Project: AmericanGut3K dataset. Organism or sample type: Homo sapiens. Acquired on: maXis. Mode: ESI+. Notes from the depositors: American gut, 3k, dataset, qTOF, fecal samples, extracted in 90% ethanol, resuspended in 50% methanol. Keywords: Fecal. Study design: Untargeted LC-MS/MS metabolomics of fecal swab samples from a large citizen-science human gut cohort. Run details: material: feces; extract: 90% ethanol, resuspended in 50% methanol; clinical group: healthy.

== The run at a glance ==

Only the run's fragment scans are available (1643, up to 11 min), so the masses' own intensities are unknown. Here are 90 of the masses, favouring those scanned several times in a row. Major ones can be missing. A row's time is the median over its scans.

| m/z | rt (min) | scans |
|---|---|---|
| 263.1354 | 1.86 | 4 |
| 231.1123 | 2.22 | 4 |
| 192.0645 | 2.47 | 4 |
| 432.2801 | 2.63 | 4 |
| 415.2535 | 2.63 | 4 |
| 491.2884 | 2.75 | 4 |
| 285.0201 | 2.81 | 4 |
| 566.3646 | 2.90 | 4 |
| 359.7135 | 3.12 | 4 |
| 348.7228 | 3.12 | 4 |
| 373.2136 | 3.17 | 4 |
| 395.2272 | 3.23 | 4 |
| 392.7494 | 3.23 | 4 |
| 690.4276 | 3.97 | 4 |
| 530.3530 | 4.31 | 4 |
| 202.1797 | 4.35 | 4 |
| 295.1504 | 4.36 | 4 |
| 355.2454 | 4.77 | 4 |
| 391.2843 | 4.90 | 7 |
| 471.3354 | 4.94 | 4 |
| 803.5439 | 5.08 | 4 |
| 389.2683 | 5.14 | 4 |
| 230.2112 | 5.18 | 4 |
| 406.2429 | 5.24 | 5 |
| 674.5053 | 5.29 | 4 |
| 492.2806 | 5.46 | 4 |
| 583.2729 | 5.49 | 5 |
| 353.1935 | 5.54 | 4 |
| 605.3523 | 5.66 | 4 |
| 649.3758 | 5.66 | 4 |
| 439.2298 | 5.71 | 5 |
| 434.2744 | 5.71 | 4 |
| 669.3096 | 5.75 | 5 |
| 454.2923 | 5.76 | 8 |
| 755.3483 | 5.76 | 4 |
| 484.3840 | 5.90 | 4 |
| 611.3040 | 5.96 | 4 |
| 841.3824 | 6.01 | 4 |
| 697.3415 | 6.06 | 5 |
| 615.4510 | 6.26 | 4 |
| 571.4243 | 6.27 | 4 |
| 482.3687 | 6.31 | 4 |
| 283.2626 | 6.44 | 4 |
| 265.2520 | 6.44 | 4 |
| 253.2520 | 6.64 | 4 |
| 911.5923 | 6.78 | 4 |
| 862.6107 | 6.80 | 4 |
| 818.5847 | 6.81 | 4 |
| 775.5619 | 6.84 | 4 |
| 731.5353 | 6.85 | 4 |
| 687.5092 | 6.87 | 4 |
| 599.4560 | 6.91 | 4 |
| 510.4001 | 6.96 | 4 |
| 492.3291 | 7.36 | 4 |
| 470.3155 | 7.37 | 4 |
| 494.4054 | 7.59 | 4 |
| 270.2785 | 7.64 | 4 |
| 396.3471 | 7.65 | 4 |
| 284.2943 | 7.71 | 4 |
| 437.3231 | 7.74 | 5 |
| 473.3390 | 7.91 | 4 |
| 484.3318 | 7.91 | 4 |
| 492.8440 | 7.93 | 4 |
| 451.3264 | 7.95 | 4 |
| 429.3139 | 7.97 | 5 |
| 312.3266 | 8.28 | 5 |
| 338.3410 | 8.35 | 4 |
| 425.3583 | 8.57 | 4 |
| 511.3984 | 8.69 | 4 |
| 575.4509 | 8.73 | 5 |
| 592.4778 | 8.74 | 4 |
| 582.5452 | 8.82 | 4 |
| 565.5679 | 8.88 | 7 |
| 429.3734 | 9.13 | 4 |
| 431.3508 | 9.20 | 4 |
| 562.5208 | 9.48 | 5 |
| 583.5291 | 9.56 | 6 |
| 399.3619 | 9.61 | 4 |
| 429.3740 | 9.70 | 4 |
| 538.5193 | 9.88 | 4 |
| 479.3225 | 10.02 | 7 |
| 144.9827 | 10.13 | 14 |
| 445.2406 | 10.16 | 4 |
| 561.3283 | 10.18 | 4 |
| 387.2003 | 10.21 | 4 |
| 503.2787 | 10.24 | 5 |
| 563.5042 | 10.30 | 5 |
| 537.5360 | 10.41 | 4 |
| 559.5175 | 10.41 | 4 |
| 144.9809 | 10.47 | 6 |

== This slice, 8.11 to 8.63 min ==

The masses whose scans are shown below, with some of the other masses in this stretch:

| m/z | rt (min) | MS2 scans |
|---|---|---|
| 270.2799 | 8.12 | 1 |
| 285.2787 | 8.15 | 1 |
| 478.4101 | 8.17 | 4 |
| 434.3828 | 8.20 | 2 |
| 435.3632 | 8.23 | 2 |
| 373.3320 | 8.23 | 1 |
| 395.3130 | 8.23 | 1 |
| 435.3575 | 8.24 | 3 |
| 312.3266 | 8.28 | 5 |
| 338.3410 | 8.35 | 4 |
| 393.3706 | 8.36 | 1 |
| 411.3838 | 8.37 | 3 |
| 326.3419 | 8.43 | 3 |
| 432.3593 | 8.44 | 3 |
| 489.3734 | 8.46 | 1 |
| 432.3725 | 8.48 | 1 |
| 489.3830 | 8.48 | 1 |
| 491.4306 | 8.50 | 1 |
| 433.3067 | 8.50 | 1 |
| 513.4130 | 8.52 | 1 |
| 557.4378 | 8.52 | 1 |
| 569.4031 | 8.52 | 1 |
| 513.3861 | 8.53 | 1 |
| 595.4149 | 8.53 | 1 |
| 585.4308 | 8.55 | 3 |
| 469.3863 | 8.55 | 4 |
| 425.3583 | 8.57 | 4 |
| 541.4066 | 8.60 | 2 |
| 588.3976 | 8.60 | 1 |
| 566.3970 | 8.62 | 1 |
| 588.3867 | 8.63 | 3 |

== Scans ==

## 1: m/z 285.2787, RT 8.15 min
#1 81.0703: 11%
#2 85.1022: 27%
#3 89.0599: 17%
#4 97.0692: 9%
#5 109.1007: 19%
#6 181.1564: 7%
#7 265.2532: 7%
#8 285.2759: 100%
Composition C18H37O2+; not identified further. A better scan would help confirm this.

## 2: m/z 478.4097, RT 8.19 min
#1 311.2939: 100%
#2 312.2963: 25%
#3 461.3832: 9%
Composition C26H56NO6+; not identified further. Some main peaks are unassigned, so the spectrum may be mixed.

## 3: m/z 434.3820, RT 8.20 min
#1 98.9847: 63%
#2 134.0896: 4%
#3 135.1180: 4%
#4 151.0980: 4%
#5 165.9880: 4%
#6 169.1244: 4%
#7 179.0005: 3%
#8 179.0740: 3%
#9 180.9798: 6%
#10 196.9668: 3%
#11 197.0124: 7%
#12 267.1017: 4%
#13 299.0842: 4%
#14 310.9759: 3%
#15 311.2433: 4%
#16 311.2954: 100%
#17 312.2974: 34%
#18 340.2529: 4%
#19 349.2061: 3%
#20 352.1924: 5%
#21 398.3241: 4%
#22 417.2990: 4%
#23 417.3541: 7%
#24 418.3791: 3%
Composition C24H52NO5+; not identified further. Some main peaks are unassigned, so the spectrum may be mixed.

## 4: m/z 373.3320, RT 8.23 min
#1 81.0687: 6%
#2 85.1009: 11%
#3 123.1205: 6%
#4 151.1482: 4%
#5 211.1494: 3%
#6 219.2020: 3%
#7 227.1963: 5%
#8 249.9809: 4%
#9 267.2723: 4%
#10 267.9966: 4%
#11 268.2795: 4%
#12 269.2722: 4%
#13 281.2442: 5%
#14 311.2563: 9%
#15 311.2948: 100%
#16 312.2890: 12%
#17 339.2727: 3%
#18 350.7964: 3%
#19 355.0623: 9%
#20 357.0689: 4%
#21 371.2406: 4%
Ion C22H45O4+, likely [M+H]+ of C22H44O4; structure open. Estimated probability 0.75.
Fragment ions:
  311.2948 C20H39O2+ loss of C2H6O2
  311.2563 C19H35O3+
  151.1482 C11H19+
  85.1009 C6H13+
  81.0687 C6H9+
Structure candidates for C22H44O4 [M+H]+, most likely first:
  2-(2-hydroxyethoxy)ethyl octadecanoate, CCCCCCCCCCCCCCCCCC(=O)OCCOCCO 30%
  2-(2-hydroxyethoxy)ethyl 16-methylheptadecanoate, CC(C)CCCCCCCCCCCCCCC(=O)OCCOCCO 9%
  2-(2-hydroxyethoxy)ethyl 2-octyldecanoate, CCCCCCCCC(CCCCCCCC)C(=O)OCCOCCO 4%
  other 57%

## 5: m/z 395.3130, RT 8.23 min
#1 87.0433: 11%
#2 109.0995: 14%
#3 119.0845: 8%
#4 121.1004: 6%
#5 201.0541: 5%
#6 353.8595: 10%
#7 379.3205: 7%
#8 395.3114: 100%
Appears at about the same time as scan 4, and together they fit one molecule, C22H44O4, as [M+H]+ there and [M+Na]+ here. Going by this scan only: Ion formula probably C24H43O4+. A better scan would help confirm this.

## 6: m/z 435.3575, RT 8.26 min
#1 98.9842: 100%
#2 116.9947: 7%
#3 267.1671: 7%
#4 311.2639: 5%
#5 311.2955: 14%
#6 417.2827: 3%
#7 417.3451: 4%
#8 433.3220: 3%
Ion C24H52O4P+, likely [M+H]+ of C24H51O4P; structure open. Estimated probability 0.78. Class: Organic phosphoric acids and derivatives. A better scan would help confirm this.
Fragment ions:
  98.9842 H4O4P+
Structure candidates for C24H51O4P [M+H]+, most likely first:
  Tris(2-ethylhexyl)phosphate, CCCCC(CC)COP(=O)(OCC(CC)CCCC)OCC(CC)CCCC 31%
  trioctyl phosphate, CCCCCCCCOP(=O)(OCCCCCCCC)OCCCCCCCC 3%
  other 66%

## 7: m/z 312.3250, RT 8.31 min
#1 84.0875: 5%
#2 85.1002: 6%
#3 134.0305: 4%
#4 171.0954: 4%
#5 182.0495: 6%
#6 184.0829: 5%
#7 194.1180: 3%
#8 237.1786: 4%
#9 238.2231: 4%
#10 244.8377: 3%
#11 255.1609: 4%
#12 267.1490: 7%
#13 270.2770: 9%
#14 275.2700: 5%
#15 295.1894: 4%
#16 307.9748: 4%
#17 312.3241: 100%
Ion formula probably C20H42NO+. A better scan would help confirm this.

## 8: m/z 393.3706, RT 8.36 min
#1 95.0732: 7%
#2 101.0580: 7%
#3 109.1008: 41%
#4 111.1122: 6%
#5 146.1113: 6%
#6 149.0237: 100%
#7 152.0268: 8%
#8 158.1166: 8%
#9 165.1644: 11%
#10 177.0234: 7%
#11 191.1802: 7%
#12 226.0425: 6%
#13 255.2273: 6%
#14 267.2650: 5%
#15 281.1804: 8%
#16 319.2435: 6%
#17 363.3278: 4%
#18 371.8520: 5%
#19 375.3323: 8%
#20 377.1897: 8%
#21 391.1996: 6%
Ion formula probably C26H49O2+. A better scan would help confirm this. Some main peaks are unassigned, so the spectrum may be mixed.

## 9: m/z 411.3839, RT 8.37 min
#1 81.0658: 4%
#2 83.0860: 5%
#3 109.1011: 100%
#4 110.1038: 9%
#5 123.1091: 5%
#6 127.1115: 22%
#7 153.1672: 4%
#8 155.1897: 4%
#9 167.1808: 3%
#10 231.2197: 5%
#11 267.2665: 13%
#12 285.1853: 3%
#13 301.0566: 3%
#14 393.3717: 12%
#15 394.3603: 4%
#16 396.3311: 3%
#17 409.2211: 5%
Ion C26H51O3+, likely [M+H]+ of C26H50O3; structure open. A better scan would help confirm this. Estimated probability 0.72.
Fragment ions:
  393.3717 C26H49O2+ loss of H2O
  267.2665 C18H35O+ loss of C8H16O2
  127.1115 C8H15O+
  109.1011 C8H13+
  83.0860 C6H11+

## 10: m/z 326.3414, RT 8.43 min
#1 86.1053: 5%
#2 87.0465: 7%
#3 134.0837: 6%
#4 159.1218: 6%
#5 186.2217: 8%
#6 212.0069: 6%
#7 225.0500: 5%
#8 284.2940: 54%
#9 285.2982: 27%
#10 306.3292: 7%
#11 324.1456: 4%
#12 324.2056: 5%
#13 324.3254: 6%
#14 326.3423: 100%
Ion formula probably C21H44NO+.

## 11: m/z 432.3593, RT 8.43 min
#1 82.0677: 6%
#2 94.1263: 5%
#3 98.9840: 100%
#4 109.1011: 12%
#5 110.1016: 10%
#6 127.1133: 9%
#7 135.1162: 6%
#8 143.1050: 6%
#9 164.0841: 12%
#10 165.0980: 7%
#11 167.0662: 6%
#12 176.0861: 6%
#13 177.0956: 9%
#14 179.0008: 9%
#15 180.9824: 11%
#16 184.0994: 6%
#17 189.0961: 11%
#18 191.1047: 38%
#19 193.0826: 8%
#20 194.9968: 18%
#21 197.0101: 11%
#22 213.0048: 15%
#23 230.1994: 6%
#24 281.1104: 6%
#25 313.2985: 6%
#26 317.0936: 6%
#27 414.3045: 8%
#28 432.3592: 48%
By mass alone: 135.1162 C10H15+, 109.1011 C8H13+. No confident formula. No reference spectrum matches.

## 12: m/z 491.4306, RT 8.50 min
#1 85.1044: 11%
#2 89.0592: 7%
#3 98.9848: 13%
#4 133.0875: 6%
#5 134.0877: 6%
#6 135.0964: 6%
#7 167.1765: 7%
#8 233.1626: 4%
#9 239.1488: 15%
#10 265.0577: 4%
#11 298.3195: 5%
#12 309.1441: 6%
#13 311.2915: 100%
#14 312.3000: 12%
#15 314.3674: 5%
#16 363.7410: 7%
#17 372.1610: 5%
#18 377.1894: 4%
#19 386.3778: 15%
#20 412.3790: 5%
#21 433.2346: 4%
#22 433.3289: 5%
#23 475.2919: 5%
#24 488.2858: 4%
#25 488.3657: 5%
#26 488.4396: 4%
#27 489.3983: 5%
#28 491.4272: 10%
Composition C28H59O6+; not identified further. A better scan would help confirm this. Some main peaks are unassigned, so the spectrum may be mixed.

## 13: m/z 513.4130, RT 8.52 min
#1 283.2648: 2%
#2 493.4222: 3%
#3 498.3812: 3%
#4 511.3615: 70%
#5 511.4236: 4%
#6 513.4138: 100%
Ion formula probably C28H58NaO6+. This ion alone may not settle the call.

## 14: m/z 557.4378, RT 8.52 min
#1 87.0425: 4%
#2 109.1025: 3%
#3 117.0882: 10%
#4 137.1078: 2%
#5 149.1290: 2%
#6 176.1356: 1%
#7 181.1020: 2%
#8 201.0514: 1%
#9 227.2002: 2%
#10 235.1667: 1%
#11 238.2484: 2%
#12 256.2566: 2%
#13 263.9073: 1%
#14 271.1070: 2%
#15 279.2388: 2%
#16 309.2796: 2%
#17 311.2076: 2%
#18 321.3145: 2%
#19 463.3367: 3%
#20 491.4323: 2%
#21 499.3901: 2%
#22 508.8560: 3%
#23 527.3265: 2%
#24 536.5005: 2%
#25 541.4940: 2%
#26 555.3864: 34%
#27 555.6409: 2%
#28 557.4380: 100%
Ion formula probably C30H62NaO7+. This ion alone may not settle the call.

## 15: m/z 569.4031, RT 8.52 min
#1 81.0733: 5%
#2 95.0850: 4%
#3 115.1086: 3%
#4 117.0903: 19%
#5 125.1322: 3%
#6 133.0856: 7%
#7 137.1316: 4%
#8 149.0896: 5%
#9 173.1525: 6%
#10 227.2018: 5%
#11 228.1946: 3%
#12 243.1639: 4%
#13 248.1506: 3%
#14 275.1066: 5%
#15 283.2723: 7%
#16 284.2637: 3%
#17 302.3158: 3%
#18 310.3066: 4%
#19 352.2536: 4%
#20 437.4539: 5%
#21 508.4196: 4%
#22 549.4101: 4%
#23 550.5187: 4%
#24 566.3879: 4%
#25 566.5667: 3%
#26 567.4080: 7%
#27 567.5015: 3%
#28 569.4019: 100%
Ion formula probably C30H58NaO8+. A better scan would help confirm this.

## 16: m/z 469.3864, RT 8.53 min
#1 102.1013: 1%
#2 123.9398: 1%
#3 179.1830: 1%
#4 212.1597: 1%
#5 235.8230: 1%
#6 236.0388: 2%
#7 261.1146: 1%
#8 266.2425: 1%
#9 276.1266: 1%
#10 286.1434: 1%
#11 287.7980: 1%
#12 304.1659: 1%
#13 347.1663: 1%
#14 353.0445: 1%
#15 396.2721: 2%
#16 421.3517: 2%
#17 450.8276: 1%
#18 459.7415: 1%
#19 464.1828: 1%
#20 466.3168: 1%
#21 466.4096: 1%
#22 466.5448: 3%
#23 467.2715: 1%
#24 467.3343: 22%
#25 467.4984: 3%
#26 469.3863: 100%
Ion formula probably C26H54NaO5+. This ion alone may not settle the call.

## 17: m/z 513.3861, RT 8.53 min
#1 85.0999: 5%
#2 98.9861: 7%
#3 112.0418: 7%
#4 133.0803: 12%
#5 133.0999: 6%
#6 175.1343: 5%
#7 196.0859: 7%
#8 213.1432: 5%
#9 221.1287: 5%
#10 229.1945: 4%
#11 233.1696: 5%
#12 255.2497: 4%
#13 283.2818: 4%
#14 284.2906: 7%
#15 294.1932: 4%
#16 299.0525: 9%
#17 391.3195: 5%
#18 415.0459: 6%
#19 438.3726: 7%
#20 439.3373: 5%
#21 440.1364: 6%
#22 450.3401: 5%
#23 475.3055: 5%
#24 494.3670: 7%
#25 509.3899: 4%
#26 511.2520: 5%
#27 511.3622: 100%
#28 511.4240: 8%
By mass alone: 133.0999 C10H13+, 85.0999 C6H13+. No confident formula. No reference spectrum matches.

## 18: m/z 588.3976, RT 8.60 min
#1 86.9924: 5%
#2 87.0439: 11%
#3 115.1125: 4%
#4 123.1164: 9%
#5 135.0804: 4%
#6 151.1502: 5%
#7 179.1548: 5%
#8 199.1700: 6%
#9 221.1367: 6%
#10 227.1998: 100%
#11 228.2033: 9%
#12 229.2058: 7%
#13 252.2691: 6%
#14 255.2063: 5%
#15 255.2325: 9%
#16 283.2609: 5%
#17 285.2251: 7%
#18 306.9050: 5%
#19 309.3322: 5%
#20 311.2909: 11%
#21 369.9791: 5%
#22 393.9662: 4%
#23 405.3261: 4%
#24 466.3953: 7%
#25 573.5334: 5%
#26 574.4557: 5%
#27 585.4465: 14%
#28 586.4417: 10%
By mass alone: 123.1164 C9H15+, 87.0439 C4H7O2+. No confident formula. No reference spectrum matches.

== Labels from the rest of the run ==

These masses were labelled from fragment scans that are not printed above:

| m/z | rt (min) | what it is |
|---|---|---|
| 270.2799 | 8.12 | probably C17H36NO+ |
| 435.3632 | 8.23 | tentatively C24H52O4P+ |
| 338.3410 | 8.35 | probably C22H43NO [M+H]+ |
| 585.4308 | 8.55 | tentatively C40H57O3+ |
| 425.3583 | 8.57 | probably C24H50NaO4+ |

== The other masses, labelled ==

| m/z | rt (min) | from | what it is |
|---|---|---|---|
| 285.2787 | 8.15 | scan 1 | probably C18H37O2+ |
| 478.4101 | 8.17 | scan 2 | probably C26H56NO6+ (the spectrum may be mixed) |
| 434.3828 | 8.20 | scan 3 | probably C24H52NO5+ (the spectrum may be mixed) |
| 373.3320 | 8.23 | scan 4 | probably C22H44O4 [M+H]+ |
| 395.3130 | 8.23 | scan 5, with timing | tentatively C24H43O4+, though it may just be [M+Na]+ of the molecule that gives 373.3320 (C22H44O4) |
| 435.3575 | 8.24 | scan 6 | probably C24H51O4P [M+H]+ |
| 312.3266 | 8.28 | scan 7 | tentatively C20H42NO+ |
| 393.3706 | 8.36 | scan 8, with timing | probably [M+H-H2O]+ of the molecule that gives 411.3838 (C26H50O3) |
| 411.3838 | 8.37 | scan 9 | probably C26H50O3 [M+H]+ |
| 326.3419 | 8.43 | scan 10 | tentatively C21H44NO+ |
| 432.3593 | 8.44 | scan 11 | unknown |
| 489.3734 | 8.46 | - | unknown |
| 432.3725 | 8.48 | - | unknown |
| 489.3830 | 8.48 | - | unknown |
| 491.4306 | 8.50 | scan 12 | probably C28H59O6+ (the spectrum may be mixed) |
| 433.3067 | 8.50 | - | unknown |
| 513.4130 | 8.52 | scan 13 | tentatively C28H58NaO6+ |
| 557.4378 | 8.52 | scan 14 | tentatively C30H62NaO7+ |
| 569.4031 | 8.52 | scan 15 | tentatively C30H58NaO8+ |
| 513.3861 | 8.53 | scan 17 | unknown |
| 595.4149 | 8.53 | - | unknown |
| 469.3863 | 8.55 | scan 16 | tentatively C26H54NaO5+ |
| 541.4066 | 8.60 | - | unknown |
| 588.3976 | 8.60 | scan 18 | unknown |
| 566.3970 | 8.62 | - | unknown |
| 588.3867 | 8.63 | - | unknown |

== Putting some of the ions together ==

- At 8.37 min, 2 masses probably come from one molecule, C26H50O3: 411.3838 [M+H]+ and 393.3706 [M+H-H2O]+.